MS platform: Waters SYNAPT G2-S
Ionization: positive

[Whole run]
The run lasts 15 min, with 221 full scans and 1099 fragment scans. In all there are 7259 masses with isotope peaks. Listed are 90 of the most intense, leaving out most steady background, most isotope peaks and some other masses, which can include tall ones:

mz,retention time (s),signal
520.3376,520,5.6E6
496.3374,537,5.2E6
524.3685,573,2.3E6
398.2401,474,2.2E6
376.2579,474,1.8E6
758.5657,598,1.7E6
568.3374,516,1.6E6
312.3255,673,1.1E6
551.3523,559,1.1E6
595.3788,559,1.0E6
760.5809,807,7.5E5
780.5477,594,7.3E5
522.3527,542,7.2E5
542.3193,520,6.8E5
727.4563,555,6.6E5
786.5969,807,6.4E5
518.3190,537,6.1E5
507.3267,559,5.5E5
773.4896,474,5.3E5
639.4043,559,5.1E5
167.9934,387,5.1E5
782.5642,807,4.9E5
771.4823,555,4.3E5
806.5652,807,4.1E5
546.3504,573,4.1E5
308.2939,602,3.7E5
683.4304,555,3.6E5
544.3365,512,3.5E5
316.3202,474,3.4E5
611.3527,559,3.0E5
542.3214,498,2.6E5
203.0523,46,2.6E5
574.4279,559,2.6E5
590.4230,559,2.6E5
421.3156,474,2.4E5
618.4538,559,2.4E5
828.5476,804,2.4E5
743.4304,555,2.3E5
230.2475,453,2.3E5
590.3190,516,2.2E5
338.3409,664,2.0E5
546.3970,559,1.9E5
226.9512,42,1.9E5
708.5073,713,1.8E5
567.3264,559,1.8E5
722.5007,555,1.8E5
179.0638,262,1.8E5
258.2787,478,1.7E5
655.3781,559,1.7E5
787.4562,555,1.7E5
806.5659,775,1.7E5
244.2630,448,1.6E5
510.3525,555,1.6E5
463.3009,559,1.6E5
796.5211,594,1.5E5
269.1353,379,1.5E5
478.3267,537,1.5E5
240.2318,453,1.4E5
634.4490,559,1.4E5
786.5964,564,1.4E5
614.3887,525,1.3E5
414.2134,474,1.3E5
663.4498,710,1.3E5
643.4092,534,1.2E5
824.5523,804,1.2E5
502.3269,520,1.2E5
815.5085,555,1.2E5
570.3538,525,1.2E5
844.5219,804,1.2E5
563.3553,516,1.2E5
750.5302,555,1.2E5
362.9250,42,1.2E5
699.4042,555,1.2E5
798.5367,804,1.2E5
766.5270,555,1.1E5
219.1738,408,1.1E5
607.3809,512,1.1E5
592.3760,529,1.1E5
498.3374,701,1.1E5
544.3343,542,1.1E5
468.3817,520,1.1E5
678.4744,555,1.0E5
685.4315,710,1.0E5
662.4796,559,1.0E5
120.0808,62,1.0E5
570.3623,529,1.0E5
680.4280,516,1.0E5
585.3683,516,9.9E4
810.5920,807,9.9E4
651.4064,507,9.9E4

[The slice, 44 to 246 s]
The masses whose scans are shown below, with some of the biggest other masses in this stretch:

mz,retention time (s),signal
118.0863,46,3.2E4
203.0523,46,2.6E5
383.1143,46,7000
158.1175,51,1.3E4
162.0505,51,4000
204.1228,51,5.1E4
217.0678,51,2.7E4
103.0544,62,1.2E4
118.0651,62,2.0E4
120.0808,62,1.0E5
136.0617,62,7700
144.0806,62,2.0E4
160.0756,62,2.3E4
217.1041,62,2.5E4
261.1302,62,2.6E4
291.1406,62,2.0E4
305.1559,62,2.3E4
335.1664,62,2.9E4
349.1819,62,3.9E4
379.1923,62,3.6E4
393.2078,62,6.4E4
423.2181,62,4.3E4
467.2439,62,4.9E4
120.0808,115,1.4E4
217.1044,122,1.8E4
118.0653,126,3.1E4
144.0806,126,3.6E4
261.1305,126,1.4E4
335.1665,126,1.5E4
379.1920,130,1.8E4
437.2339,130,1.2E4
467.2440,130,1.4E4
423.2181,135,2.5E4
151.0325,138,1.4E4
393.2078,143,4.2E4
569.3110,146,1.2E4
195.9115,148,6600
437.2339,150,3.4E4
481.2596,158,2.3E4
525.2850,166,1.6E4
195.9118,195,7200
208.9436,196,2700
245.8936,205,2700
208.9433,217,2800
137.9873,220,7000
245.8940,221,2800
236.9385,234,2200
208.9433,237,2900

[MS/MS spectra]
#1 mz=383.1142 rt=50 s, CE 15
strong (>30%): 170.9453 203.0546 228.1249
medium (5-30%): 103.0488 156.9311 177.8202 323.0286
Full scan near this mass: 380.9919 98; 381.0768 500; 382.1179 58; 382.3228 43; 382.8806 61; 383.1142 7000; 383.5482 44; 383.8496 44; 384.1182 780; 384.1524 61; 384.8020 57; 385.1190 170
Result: Best ion formula, uncertain: C12H24NaO12+. This ion alone may not settle the call. Much of the strong signal is not assigned to this ion.

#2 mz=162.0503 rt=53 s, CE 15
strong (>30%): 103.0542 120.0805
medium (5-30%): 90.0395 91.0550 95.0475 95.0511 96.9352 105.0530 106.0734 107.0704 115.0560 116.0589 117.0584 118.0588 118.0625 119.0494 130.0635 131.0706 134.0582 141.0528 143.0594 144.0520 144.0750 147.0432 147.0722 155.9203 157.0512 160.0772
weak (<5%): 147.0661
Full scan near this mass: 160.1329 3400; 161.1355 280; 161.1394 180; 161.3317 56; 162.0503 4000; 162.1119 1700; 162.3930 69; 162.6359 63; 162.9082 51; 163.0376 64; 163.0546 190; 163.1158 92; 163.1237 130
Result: Not annotated.

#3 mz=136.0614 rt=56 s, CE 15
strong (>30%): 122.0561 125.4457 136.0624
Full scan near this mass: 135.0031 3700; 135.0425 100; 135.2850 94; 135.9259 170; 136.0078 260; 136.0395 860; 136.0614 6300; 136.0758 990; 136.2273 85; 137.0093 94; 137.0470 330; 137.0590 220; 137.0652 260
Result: Composition C5H6N5+; not identified further. This scan alone may not settle the call.

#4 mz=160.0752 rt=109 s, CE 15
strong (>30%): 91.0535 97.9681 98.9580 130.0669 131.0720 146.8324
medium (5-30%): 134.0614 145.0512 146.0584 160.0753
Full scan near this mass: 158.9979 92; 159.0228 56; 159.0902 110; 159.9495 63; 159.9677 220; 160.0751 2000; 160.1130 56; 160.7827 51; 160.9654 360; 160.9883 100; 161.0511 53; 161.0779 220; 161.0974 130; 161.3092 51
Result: Ion C10H10NO+, likely [M+H]+ of C10H9NO; structure open.

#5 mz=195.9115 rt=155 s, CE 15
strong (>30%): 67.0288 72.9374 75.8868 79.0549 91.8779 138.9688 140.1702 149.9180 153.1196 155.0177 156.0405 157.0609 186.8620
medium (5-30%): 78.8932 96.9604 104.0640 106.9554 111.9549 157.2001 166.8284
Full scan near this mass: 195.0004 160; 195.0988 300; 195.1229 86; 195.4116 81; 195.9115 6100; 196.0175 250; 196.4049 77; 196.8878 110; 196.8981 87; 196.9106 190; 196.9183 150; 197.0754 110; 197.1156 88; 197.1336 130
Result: No annotation.

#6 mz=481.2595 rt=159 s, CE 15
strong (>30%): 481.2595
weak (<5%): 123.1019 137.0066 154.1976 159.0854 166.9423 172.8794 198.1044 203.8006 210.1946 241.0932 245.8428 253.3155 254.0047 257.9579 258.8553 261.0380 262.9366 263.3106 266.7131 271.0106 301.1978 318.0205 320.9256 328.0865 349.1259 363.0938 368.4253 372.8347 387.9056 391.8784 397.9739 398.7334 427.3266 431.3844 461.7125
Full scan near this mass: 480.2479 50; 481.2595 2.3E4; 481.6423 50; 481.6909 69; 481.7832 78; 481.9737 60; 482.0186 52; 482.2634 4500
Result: Best ion formula, uncertain: C20H42NaO11+. This ion alone may not settle the call.

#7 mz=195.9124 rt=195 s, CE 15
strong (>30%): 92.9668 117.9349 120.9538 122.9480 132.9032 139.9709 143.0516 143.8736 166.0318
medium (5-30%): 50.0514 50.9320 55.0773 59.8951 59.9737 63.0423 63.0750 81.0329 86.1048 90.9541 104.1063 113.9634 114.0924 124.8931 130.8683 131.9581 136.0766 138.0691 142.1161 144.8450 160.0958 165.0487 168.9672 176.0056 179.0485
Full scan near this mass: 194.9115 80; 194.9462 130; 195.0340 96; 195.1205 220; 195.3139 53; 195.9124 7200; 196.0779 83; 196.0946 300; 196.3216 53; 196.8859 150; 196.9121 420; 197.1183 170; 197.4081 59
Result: Not annotated.

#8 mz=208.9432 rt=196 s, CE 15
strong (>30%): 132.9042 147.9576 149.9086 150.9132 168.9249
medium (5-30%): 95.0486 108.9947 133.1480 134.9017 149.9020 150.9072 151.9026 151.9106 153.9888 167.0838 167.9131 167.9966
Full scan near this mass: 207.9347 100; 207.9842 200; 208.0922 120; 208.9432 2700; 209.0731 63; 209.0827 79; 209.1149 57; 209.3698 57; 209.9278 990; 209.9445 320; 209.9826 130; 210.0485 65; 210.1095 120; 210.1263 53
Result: Reads as inorganic or metal-containing ion. This scan alone may not settle the call.

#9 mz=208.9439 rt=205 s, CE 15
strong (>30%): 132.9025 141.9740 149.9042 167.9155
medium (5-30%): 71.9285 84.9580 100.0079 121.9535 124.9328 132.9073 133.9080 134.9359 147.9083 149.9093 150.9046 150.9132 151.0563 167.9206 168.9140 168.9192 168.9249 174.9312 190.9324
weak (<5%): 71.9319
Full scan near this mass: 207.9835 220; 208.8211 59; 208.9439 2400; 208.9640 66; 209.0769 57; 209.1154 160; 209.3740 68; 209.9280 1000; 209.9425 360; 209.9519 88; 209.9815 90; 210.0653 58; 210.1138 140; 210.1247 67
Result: Reads as inorganic or metal-containing ion. This scan alone may not settle the call.

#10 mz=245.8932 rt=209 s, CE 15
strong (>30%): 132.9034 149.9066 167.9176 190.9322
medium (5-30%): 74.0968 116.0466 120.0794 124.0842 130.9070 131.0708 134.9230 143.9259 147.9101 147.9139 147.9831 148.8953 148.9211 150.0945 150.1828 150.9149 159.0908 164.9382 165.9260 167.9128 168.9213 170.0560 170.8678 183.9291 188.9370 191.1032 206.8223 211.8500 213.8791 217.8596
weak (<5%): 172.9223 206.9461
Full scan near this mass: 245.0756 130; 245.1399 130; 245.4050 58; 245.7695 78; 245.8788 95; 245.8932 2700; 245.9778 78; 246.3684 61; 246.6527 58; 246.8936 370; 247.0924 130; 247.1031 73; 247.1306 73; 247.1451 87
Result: Reads as inorganic or metal-containing ion.

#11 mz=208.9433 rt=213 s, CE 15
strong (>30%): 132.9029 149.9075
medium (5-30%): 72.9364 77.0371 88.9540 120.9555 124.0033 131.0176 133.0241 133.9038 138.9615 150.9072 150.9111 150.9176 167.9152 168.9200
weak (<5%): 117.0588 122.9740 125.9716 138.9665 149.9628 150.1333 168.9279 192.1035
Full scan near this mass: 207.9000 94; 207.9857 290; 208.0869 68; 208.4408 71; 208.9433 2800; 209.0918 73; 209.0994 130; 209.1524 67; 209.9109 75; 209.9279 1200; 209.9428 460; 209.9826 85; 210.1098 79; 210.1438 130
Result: Reads as inorganic or metal-containing ion.

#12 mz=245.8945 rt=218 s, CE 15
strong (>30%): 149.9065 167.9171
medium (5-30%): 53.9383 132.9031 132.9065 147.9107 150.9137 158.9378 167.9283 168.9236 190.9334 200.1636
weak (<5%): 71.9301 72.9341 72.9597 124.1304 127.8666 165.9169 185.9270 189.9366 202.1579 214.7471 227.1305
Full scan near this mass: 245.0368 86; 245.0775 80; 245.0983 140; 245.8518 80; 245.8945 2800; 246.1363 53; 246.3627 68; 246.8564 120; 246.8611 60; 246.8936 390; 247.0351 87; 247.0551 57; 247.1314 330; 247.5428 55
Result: Reads as inorganic or metal-containing ion.

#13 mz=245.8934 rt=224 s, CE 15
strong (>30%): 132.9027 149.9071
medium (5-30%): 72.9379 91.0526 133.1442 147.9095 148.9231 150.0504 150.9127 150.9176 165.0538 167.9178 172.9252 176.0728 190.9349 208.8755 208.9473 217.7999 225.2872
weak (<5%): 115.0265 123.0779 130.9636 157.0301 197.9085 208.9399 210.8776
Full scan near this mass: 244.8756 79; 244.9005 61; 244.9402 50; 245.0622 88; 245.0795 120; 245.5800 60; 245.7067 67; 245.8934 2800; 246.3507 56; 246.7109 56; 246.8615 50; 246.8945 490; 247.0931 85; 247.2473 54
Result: Reads as inorganic or metal-containing ion.

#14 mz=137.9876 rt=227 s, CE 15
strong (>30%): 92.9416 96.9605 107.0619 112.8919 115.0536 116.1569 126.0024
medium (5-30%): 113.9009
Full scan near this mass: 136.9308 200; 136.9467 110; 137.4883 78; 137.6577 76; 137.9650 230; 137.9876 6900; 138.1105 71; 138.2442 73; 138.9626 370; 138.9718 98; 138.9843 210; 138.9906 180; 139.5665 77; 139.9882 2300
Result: Reads as inorganic or metal-containing ion. This scan alone may not settle the call.

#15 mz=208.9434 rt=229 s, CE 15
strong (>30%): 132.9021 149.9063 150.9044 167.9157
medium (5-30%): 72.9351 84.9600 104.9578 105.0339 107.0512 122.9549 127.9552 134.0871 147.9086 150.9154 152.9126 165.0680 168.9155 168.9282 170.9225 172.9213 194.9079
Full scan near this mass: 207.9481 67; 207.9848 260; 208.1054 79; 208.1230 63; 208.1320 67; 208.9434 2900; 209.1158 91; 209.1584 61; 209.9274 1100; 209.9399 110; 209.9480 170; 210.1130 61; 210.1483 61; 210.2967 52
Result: Reads as inorganic or metal-containing ion.

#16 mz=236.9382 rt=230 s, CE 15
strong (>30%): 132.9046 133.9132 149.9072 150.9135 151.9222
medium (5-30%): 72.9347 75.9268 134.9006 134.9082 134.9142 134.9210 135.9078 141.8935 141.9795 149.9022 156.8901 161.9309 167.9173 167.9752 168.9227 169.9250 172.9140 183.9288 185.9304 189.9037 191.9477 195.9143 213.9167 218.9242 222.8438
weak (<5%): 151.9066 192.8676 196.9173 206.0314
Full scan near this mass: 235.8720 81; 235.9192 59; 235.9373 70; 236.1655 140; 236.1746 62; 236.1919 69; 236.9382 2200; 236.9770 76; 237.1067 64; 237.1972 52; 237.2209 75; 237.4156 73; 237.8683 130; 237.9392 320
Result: Reads as inorganic or metal-containing ion. This scan alone may not settle the call.

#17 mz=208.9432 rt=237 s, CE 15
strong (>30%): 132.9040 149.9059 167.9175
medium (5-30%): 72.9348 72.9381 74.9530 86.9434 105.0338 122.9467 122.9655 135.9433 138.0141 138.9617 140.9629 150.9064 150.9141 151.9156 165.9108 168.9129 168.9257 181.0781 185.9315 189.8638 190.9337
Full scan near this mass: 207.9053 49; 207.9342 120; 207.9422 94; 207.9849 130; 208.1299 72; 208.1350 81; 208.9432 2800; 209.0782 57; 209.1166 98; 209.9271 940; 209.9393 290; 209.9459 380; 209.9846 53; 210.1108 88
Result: Reads as inorganic or metal-containing ion. This scan alone may not settle the call.

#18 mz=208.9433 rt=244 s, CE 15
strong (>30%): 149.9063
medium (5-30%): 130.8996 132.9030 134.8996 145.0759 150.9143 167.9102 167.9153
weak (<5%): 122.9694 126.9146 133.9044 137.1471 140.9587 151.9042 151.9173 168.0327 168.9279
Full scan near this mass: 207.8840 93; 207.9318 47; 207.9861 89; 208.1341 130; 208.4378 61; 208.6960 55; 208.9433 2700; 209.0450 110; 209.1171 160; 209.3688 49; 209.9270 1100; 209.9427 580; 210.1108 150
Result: Reads as inorganic or metal-containing ion.

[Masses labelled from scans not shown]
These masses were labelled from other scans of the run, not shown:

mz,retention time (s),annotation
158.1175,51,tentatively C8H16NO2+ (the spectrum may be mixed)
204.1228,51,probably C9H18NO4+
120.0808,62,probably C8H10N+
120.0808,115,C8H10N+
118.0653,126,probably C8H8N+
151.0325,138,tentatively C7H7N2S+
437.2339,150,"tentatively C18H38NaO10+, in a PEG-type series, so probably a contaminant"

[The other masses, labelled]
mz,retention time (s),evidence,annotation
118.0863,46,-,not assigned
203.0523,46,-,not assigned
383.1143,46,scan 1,tentatively C12H24NaO12+ (the spectrum may be mixed)
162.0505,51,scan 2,not assigned
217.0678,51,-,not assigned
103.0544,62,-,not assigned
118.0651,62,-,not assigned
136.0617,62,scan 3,probably C5H6N5+
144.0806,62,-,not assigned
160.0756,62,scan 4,probably C10H9NO [M+H]+
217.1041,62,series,"probably a PEG-type polymer or detergent, in a series 44.026 Da apart in neutral mass"
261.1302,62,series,"probably a PEG-type polymer or detergent, in a series 44.026 Da apart in neutral mass"
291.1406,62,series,"probably a PEG-type polymer or detergent, in a series 44.026 Da apart in neutral mass"
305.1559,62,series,"probably a PEG-type polymer or detergent, in a series 44.026 Da apart in neutral mass"
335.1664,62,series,"probably a PEG-type polymer or detergent, in a series 44.026 Da apart in neutral mass"
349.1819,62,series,"probably a PEG-type polymer or detergent, in a series 44.026 Da apart in neutral mass"
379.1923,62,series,"probably a PEG-type polymer or detergent, in a series 44.026 Da apart in neutral mass"
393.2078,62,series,"probably a PEG-type polymer or detergent, in a series 44.026 Da apart in neutral mass"
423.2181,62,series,"probably a PEG-type polymer or detergent, in a series 44.026 Da apart in neutral mass"
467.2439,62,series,"probably a PEG-type polymer or detergent, in a series 44.026 Da apart in neutral mass"
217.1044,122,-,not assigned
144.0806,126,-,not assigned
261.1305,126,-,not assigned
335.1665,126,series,"probably a PEG-type polymer or detergent, in a series 44.026 Da apart in neutral mass"
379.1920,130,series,"probably a PEG-type polymer or detergent, in a series 44.026 Da apart in neutral mass"
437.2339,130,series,"probably a PEG-type polymer or detergent, in a series 44.026 Da apart in neutral mass"
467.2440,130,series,"probably a PEG-type polymer or detergent, in a series 44.026 Da apart in neutral mass"
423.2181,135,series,"probably a PEG-type polymer or detergent, in a series 44.026 Da apart in neutral mass"
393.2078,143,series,"probably a PEG-type polymer or detergent, in a series 44.026 Da apart in neutral mass"
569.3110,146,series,"probably a PEG-type polymer or detergent, in a series 44.026 Da apart in neutral mass"
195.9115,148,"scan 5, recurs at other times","not assigned (perhaps background, or a peak's tail)"
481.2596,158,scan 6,"tentatively C20H42NaO11+, in a PEG-type series, so probably a contaminant"
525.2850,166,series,"probably a PEG-type polymer or detergent, in a series 44.026 Da apart in neutral mass"
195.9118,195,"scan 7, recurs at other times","not assigned (perhaps background, or a peak's tail)"
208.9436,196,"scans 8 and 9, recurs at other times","probably an inorganic or metal-containing ion (perhaps background, or a peak's tail)"
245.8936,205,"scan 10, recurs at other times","probably an inorganic or metal-containing ion (perhaps background, or a peak's tail)"
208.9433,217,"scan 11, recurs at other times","probably an inorganic or metal-containing ion (perhaps background, or a peak's tail)"
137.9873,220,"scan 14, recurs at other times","probably an inorganic or metal-containing ion (perhaps background, or a peak's tail)"
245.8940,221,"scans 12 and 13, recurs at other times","probably an inorganic or metal-containing ion (perhaps background, or a peak's tail)"
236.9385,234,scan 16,probably an inorganic or metal-containing ion
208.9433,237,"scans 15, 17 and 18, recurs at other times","probably an inorganic or metal-containing ion (perhaps background, or a peak's tail)"